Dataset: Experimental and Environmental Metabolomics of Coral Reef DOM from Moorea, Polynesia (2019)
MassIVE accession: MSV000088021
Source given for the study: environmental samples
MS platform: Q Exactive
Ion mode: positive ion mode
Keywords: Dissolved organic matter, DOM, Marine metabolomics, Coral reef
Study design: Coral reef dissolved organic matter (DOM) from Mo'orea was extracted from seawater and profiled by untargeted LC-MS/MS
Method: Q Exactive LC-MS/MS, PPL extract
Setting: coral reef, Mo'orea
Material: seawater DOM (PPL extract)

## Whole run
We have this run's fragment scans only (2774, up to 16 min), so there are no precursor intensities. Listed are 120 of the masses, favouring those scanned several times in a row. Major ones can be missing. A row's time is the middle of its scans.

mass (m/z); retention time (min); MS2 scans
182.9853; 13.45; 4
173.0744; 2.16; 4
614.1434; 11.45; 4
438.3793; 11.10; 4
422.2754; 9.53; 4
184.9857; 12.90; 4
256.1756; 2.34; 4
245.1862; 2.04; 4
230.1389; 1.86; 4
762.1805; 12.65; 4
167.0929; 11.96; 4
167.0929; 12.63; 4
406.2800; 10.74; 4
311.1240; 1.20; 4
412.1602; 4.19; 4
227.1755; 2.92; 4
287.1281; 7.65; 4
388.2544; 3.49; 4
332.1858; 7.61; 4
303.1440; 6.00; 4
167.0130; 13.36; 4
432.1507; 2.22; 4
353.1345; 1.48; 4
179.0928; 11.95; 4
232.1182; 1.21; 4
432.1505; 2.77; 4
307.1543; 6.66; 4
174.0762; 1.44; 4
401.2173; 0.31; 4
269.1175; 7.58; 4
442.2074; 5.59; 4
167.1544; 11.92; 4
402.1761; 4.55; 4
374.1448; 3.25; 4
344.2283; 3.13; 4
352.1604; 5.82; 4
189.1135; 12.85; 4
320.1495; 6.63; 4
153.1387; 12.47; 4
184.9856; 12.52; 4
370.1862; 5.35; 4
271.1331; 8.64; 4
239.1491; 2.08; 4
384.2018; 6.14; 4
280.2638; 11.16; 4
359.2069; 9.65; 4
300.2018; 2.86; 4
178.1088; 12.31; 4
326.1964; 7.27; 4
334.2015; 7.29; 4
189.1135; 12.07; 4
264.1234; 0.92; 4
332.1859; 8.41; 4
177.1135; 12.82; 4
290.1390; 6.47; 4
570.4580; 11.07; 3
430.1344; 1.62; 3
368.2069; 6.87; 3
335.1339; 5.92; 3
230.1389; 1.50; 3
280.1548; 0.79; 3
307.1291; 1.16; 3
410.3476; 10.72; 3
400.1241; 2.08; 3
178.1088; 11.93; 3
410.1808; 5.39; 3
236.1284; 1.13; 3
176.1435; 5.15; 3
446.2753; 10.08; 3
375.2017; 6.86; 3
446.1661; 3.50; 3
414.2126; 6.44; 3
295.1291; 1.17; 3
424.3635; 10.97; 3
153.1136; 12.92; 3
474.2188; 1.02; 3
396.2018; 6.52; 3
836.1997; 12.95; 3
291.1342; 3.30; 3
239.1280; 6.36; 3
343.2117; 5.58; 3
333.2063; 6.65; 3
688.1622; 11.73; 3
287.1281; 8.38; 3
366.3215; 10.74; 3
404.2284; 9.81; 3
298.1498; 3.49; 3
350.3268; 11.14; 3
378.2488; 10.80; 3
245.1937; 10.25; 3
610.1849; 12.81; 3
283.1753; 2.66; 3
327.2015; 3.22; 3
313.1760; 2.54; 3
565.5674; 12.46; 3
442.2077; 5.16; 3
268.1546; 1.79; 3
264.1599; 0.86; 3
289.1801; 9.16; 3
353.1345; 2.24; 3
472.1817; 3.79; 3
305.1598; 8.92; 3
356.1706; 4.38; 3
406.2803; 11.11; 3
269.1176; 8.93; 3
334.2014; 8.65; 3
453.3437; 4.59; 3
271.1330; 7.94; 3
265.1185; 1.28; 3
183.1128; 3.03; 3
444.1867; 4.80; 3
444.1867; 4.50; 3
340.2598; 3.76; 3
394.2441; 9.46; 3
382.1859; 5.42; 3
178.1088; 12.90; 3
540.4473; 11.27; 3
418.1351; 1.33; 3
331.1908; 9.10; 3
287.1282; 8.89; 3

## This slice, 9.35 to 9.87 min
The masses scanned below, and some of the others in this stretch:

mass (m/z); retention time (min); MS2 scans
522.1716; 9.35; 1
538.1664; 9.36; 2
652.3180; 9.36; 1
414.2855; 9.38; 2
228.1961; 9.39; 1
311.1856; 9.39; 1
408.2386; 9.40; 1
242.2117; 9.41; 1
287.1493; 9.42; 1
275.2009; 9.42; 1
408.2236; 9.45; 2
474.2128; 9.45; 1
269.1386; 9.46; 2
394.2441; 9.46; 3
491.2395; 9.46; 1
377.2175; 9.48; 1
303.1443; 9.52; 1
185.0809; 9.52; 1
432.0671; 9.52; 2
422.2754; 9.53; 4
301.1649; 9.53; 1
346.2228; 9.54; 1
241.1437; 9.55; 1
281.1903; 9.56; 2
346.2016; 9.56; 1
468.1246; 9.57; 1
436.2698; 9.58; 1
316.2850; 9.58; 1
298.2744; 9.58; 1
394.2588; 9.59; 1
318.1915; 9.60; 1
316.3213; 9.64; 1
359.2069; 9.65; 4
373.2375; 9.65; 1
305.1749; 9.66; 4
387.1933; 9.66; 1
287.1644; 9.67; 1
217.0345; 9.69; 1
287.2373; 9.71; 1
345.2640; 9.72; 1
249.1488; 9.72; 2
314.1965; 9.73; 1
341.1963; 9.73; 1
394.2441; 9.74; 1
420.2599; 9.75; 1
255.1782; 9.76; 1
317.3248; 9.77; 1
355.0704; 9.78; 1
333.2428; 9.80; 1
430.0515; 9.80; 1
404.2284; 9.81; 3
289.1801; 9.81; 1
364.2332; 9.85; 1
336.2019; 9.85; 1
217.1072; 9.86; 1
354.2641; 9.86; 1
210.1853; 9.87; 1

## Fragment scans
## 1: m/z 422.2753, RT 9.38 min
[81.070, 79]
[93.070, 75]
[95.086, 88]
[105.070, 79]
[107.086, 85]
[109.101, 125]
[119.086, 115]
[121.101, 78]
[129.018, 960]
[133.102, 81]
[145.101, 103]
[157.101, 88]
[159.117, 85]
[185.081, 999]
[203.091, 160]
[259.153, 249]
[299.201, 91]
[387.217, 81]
Likely formula C20H36O8 ([M+NH4]+, ion C20H40NO8+). (p = 0.97).
Fragment ions:
  81.070 C6H9+
  93.070 C7H9+
  95.086 C7H11+
  105.070 C8H9+
  107.086 C8H11+
  109.101 C8H13+
  119.086 C9H11+
  121.101 C9H13+
  129.018 C5H5O4+
  133.102 C10H13+
  145.101 C11H13+
  157.101 C12H13+
  159.117 C12H15+
  185.081 C9H13O4+
  203.091 C9H15O5+

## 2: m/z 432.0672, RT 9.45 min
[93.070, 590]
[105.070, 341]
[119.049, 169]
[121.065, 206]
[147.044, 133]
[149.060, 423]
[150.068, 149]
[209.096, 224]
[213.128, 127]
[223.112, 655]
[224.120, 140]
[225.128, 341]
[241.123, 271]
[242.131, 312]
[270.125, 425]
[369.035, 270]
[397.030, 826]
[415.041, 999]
Tentative composition C18H19BrN5O3+. (p = 0.65).
Fragment ions:
  93.070 C7H9+
  105.070 C8H9+
  119.049 C8H7O+
  121.065 C8H9O+
  147.044 C9H7O2+
  149.060 C9H9O2+
  150.068 C9H10O2+•
  209.096 C15H13O+
  213.128 C15H17O+
  369.035 C17H14BrN4O+ (CH5NO2 lost)
  397.030 C18H14BrN4O2+ (H2O + NH3 lost)
  415.041 C18H16BrN4O3+ (NH3 lost)

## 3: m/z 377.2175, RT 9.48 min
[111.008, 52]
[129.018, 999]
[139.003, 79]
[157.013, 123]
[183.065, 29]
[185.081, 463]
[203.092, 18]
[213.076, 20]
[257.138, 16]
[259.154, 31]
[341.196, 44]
Likely formula C18H32O8 ([M+H]+, ion C18H33O8+). (p = 1.00).
Fragment ions:
  111.008 C5H3O3+
  129.018 C5H5O4+
  157.013 C6H5O5+
  185.081 C9H13O4+
  341.196 C18H29O6+ (2 H2O lost)

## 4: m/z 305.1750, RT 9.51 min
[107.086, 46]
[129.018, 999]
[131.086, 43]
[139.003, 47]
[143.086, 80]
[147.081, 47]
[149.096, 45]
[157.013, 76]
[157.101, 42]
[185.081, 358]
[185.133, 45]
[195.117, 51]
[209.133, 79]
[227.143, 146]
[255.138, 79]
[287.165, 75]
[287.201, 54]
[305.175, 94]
The ion is C18H25O4+. A better scan would help confirm this. (p = 0.98).
Fragment ions:
  107.086 C8H11+
  129.018 C5H5O4+
  131.086 C10H11+
  143.086 C11H11+
  147.081 C10H11O+
  149.096 C10H13O+
  157.101 C12H13+
  185.081 C9H13O4+
  185.133 C14H17+
  195.117 C15H15+
  209.133 C16H17+
  227.143 C16H19O+ (C2H6O3 lost)
  255.138 C17H19O2+
  287.165 C18H23O3+ (H2O lost)
  305.175 C18H25O4+ precursor

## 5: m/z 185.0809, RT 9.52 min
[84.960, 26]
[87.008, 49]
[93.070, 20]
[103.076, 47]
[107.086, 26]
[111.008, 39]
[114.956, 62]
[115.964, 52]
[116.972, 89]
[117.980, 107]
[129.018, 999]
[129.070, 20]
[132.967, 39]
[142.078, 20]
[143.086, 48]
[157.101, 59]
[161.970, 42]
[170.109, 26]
The ion is C9H13O4+. May be an in-source fragment. (p = 0.96).
Fragment ions:
  87.008 C3H3O3+ (C6H10O lost)
  103.076 C5H11O2+ (C4H2O2 lost)
  129.018 C5H5O4+ (C4H8 lost)

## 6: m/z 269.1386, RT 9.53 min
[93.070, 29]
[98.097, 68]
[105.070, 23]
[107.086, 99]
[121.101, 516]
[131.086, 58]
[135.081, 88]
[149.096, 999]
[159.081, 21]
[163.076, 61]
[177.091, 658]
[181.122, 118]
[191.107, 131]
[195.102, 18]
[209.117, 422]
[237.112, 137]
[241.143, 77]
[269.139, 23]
The ion is C14H21O5+. (p = 1.00).
Fragment ions:
  107.086 C8H11+
  121.101 C9H13+
  131.086 C10H11+
  135.081 C9H11O+
  149.096 C10H13O+
  163.076 C10H11O2+
  177.091 C11H13O2+ (C3H8O3 lost)
  181.122 C11H17O2+ (C3H4O3 lost)
  191.107 C12H15O2+ (C2H6O3 lost)
  209.117 C12H17O3+ (C2H4O2 lost)
  237.112 C13H17O4+ (CH4O lost)
  241.143 C13H21O4+ (CO lost)
  269.139 C14H21O5+ precursor

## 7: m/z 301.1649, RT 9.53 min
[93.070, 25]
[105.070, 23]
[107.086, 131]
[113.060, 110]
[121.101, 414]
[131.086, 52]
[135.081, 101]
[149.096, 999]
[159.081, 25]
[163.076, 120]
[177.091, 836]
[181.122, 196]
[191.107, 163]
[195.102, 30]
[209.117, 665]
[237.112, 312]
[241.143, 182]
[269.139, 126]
Likely formula C15H24O6 ([M+H]+, ion C15H25O6+). (p = 0.97).
Fragment ions:
  107.086 C8H11+
  113.060 C6H9O2+
  121.101 C9H13+
  131.086 C10H11+
  135.081 C9H11O+
  149.096 C10H13O+
  163.076 C10H11O2+
  181.122 C11H17O2+
  191.107 C12H15O2+
  209.117 C12H17O3+ (C3H8O3 lost)
  237.112 C13H17O4+
  241.143 C13H21O4+ (C2H4O2 lost)
  269.139 C14H21O5+ (CH4O lost)

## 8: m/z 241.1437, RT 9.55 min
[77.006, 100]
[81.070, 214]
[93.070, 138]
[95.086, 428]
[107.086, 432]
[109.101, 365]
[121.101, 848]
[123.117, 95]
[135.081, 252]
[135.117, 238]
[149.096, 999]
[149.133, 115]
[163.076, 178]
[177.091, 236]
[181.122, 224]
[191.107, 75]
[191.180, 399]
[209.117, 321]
Likely formula C13H20O4 ([M+H]+, ion C13H21O4+). (p = 0.93).
Fragment ions:
  81.070 C6H9+
  93.070 C7H9+
  95.086 C7H11+
  107.086 C8H11+
  109.101 C8H13+
  121.101 C9H13+
  123.117 C9H15+
  135.081 C9H11O+
  135.117 C10H15+
  149.096 C10H13O+ (C3H8O3 lost)
  149.133 C11H17+ (C2H4O4 lost)
  163.076 C10H11O2+
  177.091 C11H13O2+
  181.122 C11H17O2+ (C2H4O2 lost)
  191.107 C12H15O2+
  209.117 C12H17O3+ (CH4O lost)

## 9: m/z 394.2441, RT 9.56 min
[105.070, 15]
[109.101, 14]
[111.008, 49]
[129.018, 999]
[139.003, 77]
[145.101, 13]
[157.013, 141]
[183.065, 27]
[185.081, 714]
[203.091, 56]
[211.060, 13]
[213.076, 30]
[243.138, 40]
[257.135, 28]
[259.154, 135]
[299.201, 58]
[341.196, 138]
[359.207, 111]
Elutes with scan 3, and the two masses fit one molecule, C18H32O8, as [M+H]+ there and [M+NH4]+ here. The ion is then C18H36NO8+.
Fragment ions:
  111.008 C5H3O3+
  129.018 C5H5O4+
  157.013 C6H5O5+
  185.081 C9H13O4+
  203.091 C9H15O5+
  259.154 C13H23O5+
  341.196 C18H29O6+ (2 H2O + NH3 lost)
  359.207 C18H31O7+ (H2O + NH3 lost)

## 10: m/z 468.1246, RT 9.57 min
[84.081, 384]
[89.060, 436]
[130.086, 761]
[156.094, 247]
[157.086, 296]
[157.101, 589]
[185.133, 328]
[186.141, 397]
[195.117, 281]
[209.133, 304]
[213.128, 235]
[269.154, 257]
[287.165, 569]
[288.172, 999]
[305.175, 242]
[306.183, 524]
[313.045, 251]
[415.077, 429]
Fragments with one fitting formula: 157.101 C12H13+, 157.086 C8H13O3+, 130.086 C6H12NO2+, 89.060 C4H9O2+, 84.081 C5H10N+. Tentative formulas, best first: C22H27ClNO6S+ 0.10.

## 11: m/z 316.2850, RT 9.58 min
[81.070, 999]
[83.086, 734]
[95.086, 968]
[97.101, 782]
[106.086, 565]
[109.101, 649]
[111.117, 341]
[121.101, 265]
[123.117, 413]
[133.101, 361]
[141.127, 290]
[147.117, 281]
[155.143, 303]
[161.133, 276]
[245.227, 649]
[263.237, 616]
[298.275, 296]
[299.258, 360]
The ion is C18H38NO3+. (p = 1.00).
Fragment ions:
  81.070 C6H9+
  83.086 C6H11+
  95.086 C7H11+
  97.101 C7H13+
  109.101 C8H13+
  111.117 C8H15+
  121.101 C9H13+
  123.117 C9H15+
  133.101 C10H13+
  141.127 C9H17O+
  147.117 C11H15+
  155.143 C10H19O+
  161.133 C12H17+
  245.227 C18H29+
  263.237 C18H31O+ (2 H2O + NH3 lost)
  298.275 C18H36NO2+ (H2O lost)
  299.258 C18H35O3+ (NH3 lost)

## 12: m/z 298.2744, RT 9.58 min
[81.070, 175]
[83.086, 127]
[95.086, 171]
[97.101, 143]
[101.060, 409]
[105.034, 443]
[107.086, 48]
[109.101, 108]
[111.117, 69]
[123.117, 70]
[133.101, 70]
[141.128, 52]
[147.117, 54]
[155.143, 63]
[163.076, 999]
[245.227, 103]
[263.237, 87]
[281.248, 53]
The ion is C18H36NO2+.

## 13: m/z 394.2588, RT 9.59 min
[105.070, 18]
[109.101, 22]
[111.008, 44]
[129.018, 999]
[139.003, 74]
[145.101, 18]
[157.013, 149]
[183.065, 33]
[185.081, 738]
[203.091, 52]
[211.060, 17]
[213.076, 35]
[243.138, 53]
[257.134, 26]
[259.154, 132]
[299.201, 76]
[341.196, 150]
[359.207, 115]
Likely formula C22H32O5 ([M+NH4]+, ion C22H36NO5+). (p = 0.82).
Fragment ions:
  111.008 C5H3O3+
  129.018 C5H5O4+
  157.013 C6H5O5+
  185.081 C9H13O4+
  203.091 C9H15O5+
  259.154 C13H23O5+
  299.201 C20H27O2+

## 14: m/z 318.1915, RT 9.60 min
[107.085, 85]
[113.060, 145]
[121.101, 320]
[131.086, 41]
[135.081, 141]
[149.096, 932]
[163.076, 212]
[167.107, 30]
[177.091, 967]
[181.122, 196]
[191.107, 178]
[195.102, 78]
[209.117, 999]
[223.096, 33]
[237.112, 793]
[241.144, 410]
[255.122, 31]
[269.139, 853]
Appears at about the same time as scan 7, and the two masses fit one molecule, C15H24O6, as [M+H]+ there and [M+NH4]+ here. So this ion is probably C15H28NO6+.
Fragment ions:
  107.085 C8H11+
  113.060 C6H9O2+
  121.101 C9H13+
  131.086 C10H11+
  135.081 C9H11O+
  149.096 C10H13O+
  163.076 C10H11O2+
  181.122 C11H17O2+
  191.107 C12H15O2+
  209.117 C12H17O3+
  237.112 C13H17O4+
  241.144 C13H21O4+ (C2H7NO2 lost)
  269.139 C14H21O5+

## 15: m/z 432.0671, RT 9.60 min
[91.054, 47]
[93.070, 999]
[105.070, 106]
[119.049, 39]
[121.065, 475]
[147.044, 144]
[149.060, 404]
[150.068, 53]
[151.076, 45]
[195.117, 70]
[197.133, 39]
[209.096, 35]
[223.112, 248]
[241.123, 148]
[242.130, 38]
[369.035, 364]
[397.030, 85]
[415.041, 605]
Tentative composition C18H19BrN5O3+. (p = 0.65).
Fragment ions:
  91.054 C7H7+
  93.070 C7H9+
  105.070 C8H9+
  121.065 C8H9O+
  147.044 C9H7O2+
  149.060 C9H9O2+
  151.076 C9H11O2+
  195.117 C15H15+
  369.035 C17H14BrN4O+ (CH5NO2 lost)
  397.030 C18H14BrN4O2+ (H2O + NH3 lost)
  415.041 C18H16BrN4O3+ (NH3 lost)

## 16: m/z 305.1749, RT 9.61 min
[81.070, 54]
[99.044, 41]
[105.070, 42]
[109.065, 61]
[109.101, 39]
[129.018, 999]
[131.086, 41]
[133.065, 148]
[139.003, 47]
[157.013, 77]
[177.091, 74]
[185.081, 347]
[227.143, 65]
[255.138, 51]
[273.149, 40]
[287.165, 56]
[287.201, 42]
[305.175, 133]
The ion is C18H25O4+. A better scan would help confirm this. (p = 0.98).
Fragment ions:
  81.070 C6H9+
  99.044 C5H7O2+
  105.070 C8H9+
  109.065 C7H9O+
  129.018 C5H5O4+
  131.086 C10H11+
  133.065 C9H9O+
  177.091 C11H13O2+
  185.081 C9H13O4+
  227.143 C16H19O+ (C2H6O3 lost)
  255.138 C17H19O2+
  273.149 C17H21O3+ (CH4O lost)
  287.165 C18H23O3+ (H2O lost)
  305.175 C18H25O4+ precursor

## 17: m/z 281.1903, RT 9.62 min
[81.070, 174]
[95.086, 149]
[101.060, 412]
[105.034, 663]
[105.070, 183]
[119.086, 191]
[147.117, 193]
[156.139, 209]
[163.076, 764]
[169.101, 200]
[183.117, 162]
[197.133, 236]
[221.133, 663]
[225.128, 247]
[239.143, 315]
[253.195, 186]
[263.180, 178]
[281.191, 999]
Tentative composition C20H25O+. (p = 0.80).
Fragment ions:
  81.070 C6H9+
  95.086 C7H11+
  105.034 C7H5O+
  105.070 C8H9+
  119.086 C9H11+
  147.117 C11H15+
  169.101 C13H13+
  183.117 C14H15+ (C6H10O lost)
  197.133 C15H17+ (C5H8O lost)
  221.133 C17H17+ (C3H8O lost)
  225.128 C16H17O+ (C4H8 lost)
  239.143 C17H19O+ (C3H6 lost)
  253.195 C19H25+ (CO lost)
  263.180 C20H23+ (H2O lost)
  281.191 C20H25O+ precursor

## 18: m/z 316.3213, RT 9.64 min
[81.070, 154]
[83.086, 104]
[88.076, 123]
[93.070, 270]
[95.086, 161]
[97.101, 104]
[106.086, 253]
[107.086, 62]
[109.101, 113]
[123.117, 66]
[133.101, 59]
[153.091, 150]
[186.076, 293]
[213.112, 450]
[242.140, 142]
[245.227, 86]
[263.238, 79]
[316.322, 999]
Tentative composition C19H42NO2+. A better scan would help confirm this. (p = 0.83).
Structure candidates, most likely first:
  2-[2-hydroxyethyl(pentadecyl)amino]ethanol, CCCCCCCCCCCCCCCN(CCO)CCO as [M+H]+ (0.09)
  FA 19:0, CCCCCCCCCCCCCCCCCCC(=O)O as [M+NH4]+ (0.07)
  other (0.84)
Fragment ions:
  81.070 C6H9+
  83.086 C6H11+
  88.076 C4H10NO+
  93.070 C7H9+
  95.086 C7H11+
  97.101 C7H13+
  106.086 C4H12NO2+
  107.086 C8H11+
  109.101 C8H13+
  123.117 C9H15+
  316.322 C19H42NO2+ precursor

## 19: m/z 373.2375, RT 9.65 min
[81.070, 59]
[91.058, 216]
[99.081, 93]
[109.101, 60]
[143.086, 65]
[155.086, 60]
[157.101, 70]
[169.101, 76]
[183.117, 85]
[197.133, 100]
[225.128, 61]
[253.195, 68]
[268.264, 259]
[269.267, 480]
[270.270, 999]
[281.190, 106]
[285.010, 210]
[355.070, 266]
Tentative composition C23H33O4+. Some main peaks are unassigned, so the spectrum may be mixed.

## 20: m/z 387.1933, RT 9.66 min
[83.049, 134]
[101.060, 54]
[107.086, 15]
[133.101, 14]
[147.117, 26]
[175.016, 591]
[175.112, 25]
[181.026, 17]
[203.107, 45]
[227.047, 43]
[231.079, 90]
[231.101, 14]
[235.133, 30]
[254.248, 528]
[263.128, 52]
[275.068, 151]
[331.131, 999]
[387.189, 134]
Likely formula C21H26N2O5 ([M+H]+, ion C21H27N2O5+).

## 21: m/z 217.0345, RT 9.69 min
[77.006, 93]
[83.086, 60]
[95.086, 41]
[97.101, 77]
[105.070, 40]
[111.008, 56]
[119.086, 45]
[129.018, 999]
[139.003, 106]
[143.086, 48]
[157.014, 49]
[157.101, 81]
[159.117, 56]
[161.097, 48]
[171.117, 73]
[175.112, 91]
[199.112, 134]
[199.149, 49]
Fragments with one fitting formula: 129.018 C5H5O4+, 111.008 C5H3O3+. Tentative formulas, best first: C8H9O7+ 0.16.

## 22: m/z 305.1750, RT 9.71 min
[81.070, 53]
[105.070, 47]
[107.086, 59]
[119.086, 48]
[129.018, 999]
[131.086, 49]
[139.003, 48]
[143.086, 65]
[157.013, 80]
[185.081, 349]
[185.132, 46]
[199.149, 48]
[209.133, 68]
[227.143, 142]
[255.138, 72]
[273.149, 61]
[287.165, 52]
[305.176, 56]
The ion is C18H25O4+. A better scan would help confirm this. (p = 0.98).
Fragment ions:
  81.070 C6H9+
  105.070 C8H9+
  107.086 C8H11+
  119.086 C9H11+
  129.018 C5H5O4+
  131.086 C10H11+
  143.086 C11H11+
  185.081 C9H13O4+
  185.132 C14H17+
  199.149 C15H19+
  209.133 C16H17+
  227.143 C16H19O+ (C2H6O3 lost)
  255.138 C17H19O2+
  273.149 C17H21O3+ (CH4O lost)
  287.165 C18H23O3+ (H2O lost)
  305.176 C18H25O4+ precursor

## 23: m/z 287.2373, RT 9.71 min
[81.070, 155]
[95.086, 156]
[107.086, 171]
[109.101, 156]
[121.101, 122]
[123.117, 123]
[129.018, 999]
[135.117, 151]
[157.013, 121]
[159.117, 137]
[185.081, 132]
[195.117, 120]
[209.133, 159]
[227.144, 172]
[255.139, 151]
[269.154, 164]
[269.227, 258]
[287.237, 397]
The ion is C20H31O+. (p = 1.00). Class: Prenol lipids.
Structure candidates, most likely first:
  levopimaradienal, CC(C)C1=CCC2C(=C1)CCC1C(C)(C=O)CCCC21C as [M+H]+ (0.07)
  Agatholal, C=C1CCC2C(C)(C=O)CCCC2(C)C1CCC(C)=CCO as [M+H-H2O]+ (0.05)
  other (0.88)
Fragment ions:
  81.070 C6H9+
  95.086 C7H11+
  107.086 C8H11+
  109.101 C8H13+
  121.101 C9H13+
  123.117 C9H15+
  135.117 C10H15+
  159.117 C12H15+
  269.227 C20H29+ (H2O lost)
  287.237 C20H31O+ precursor

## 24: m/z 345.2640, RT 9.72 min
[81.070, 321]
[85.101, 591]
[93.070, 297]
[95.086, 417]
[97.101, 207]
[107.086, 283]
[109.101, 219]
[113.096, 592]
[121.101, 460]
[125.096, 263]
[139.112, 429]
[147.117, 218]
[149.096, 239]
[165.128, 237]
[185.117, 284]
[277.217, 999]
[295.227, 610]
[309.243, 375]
Tentatively the lipid FA 18:1;O3 methyl ester (C19H36O5, [M+H]+). (p = 0.54).
Fragment ions:
  81.070 C6H9+
  85.101 C6H13+
  93.070 C7H9+
  95.086 C7H11+
  97.101 C7H13+
  107.086 C8H11+
  109.101 C8H13+
  113.096 C7H13O+
  121.101 C9H13+
  125.096 C8H13O+
  139.112 C9H15O+
  147.117 C11H15+
  149.096 C10H13O+
  165.128 C11H17O+
  185.117 C10H17O3+
  277.217 C18H29O2+
  295.227 C18H31O3+
  309.243 C19H33O3+ (2 H2O lost)

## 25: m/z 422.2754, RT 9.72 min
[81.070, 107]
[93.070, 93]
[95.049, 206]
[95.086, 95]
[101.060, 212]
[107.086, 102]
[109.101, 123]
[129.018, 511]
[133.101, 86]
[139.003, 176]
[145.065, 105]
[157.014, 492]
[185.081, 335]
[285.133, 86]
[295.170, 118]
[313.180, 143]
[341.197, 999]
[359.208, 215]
Tentative composition C20H40NO8+. (p = 0.55).
Fragment ions:
  81.070 C6H9+
  93.070 C7H9+
  95.049 C6H7O+
  95.086 C7H11+
  101.060 C5H9O2+
  107.086 C8H11+
  109.101 C8H13+
  129.018 C5H5O4+
  133.101 C10H13+
  145.065 C10H9O+
  157.014 C6H5O5+
  185.081 C9H13O4+
  341.197 C18H29O6+

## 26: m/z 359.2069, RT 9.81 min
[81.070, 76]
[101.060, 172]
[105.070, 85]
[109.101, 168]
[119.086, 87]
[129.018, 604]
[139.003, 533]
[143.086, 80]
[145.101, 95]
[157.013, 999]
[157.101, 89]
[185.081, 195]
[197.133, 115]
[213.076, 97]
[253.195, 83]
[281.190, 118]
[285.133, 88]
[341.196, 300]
Likely formula C18H30O7 ([M+H]+, ion C18H31O7+). (p = 0.89).
Fragment ions:
  81.070 C6H9+
  101.060 C5H9O2+
  105.070 C8H9+
  109.101 C8H13+
  119.086 C9H11+
  129.018 C5H5O4+
  143.086 C11H11+
  145.101 C11H13+
  157.013 C6H5O5+
  157.101 C12H13+
  185.081 C9H13O4+
  197.133 C15H17+
  213.076 C10H13O5+
  285.133 C14H21O6+ (C4H10O lost)
  341.196 C18H29O6+ (H2O lost)

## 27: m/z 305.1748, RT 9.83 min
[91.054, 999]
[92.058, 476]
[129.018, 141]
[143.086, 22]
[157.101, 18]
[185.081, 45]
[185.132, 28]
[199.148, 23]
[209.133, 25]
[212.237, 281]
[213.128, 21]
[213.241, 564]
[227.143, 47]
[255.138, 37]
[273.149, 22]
Tentative composition C18H25O4+.

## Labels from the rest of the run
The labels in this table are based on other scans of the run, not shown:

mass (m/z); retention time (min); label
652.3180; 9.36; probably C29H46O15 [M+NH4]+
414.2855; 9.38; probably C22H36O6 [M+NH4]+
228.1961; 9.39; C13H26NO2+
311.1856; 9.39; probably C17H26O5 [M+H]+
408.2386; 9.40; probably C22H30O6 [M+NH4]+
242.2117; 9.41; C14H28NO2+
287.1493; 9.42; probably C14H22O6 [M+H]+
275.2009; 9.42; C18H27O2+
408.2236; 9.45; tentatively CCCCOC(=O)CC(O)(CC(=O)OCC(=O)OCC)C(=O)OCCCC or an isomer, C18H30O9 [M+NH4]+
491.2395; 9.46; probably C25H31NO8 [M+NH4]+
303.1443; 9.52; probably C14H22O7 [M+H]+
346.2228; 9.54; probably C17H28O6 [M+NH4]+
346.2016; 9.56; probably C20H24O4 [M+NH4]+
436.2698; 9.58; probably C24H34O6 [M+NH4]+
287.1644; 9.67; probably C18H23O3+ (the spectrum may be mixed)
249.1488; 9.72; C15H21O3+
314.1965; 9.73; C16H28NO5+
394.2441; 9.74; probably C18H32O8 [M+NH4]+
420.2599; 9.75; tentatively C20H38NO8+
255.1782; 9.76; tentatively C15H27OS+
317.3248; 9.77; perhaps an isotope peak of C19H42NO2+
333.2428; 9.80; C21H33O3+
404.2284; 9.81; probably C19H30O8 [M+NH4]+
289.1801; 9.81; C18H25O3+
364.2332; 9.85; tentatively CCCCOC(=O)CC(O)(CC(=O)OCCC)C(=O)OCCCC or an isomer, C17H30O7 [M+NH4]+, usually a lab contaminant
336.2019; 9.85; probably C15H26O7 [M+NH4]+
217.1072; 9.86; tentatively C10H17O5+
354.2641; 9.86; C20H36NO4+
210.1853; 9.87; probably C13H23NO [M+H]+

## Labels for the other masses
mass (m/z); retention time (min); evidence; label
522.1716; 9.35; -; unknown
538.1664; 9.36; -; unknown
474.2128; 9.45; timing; probably [M+H]+ of the molecule that gives 491.2395 (C25H31NO8)
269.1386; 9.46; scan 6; C14H21O5+
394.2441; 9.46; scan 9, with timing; probably [M+NH4]+ of the molecule that gives 377.2175 (C18H32O8)
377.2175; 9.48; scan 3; probably C18H32O8 [M+H]+
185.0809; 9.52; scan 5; probably C9H13O4+
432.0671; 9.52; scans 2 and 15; tentatively C18H19BrN5O3+
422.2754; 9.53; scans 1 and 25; probably C20H36O8 [M+NH4]+
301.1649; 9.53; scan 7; probably C15H24O6 [M+H]+
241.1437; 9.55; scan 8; probably C13H20O4 [M+H]+
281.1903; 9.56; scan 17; tentatively C20H25O+
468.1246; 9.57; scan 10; unknown
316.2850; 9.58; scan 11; C18H38NO3+
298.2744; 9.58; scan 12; probably C18H36NO2+
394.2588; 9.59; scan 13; probably C22H32O5 [M+NH4]+
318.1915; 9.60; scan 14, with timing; probably [M+NH4]+ of the molecule that gives 301.1649 (C15H24O6)
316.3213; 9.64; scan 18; tentatively C19H42NO2+
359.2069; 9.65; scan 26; probably C18H30O7 [M+H]+
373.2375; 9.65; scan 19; tentatively C23H33O4+ (the spectrum may be mixed)
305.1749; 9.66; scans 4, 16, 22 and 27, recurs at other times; probably C18H25O4+ (perhaps background, or a peak's tail)
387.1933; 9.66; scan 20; probably C21H26N2O5 [M+H]+
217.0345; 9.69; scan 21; unknown
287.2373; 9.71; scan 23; C20H31O+
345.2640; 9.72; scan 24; tentatively FA 18:1;O3 methyl ester, C19H36O5 [M+H]+
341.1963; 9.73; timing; probably [M+H-H2O]+ of the molecule that gives 359.2069 (C18H30O7)
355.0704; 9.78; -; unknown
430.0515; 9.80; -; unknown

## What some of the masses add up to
- At 9.46 min, 2 masses probably come from one molecule, C25H31NO8: 491.2395 [M+NH4]+ and 474.2128 [M+H]+.
- At 9.48 min, 2 masses probably come from one molecule, C18H32O8: 377.2175 [M+H]+ and 394.2441 [M+NH4]+.
- At 9.53 min, 2 masses probably come from one molecule, C15H24O6: 301.1649 [M+H]+ and 318.1915 [M+NH4]+.
- At 9.65 min, 2 masses probably come from one molecule, C18H30O7: 359.2069 [M+H]+ and 341.1963 [M+H-H2O]+.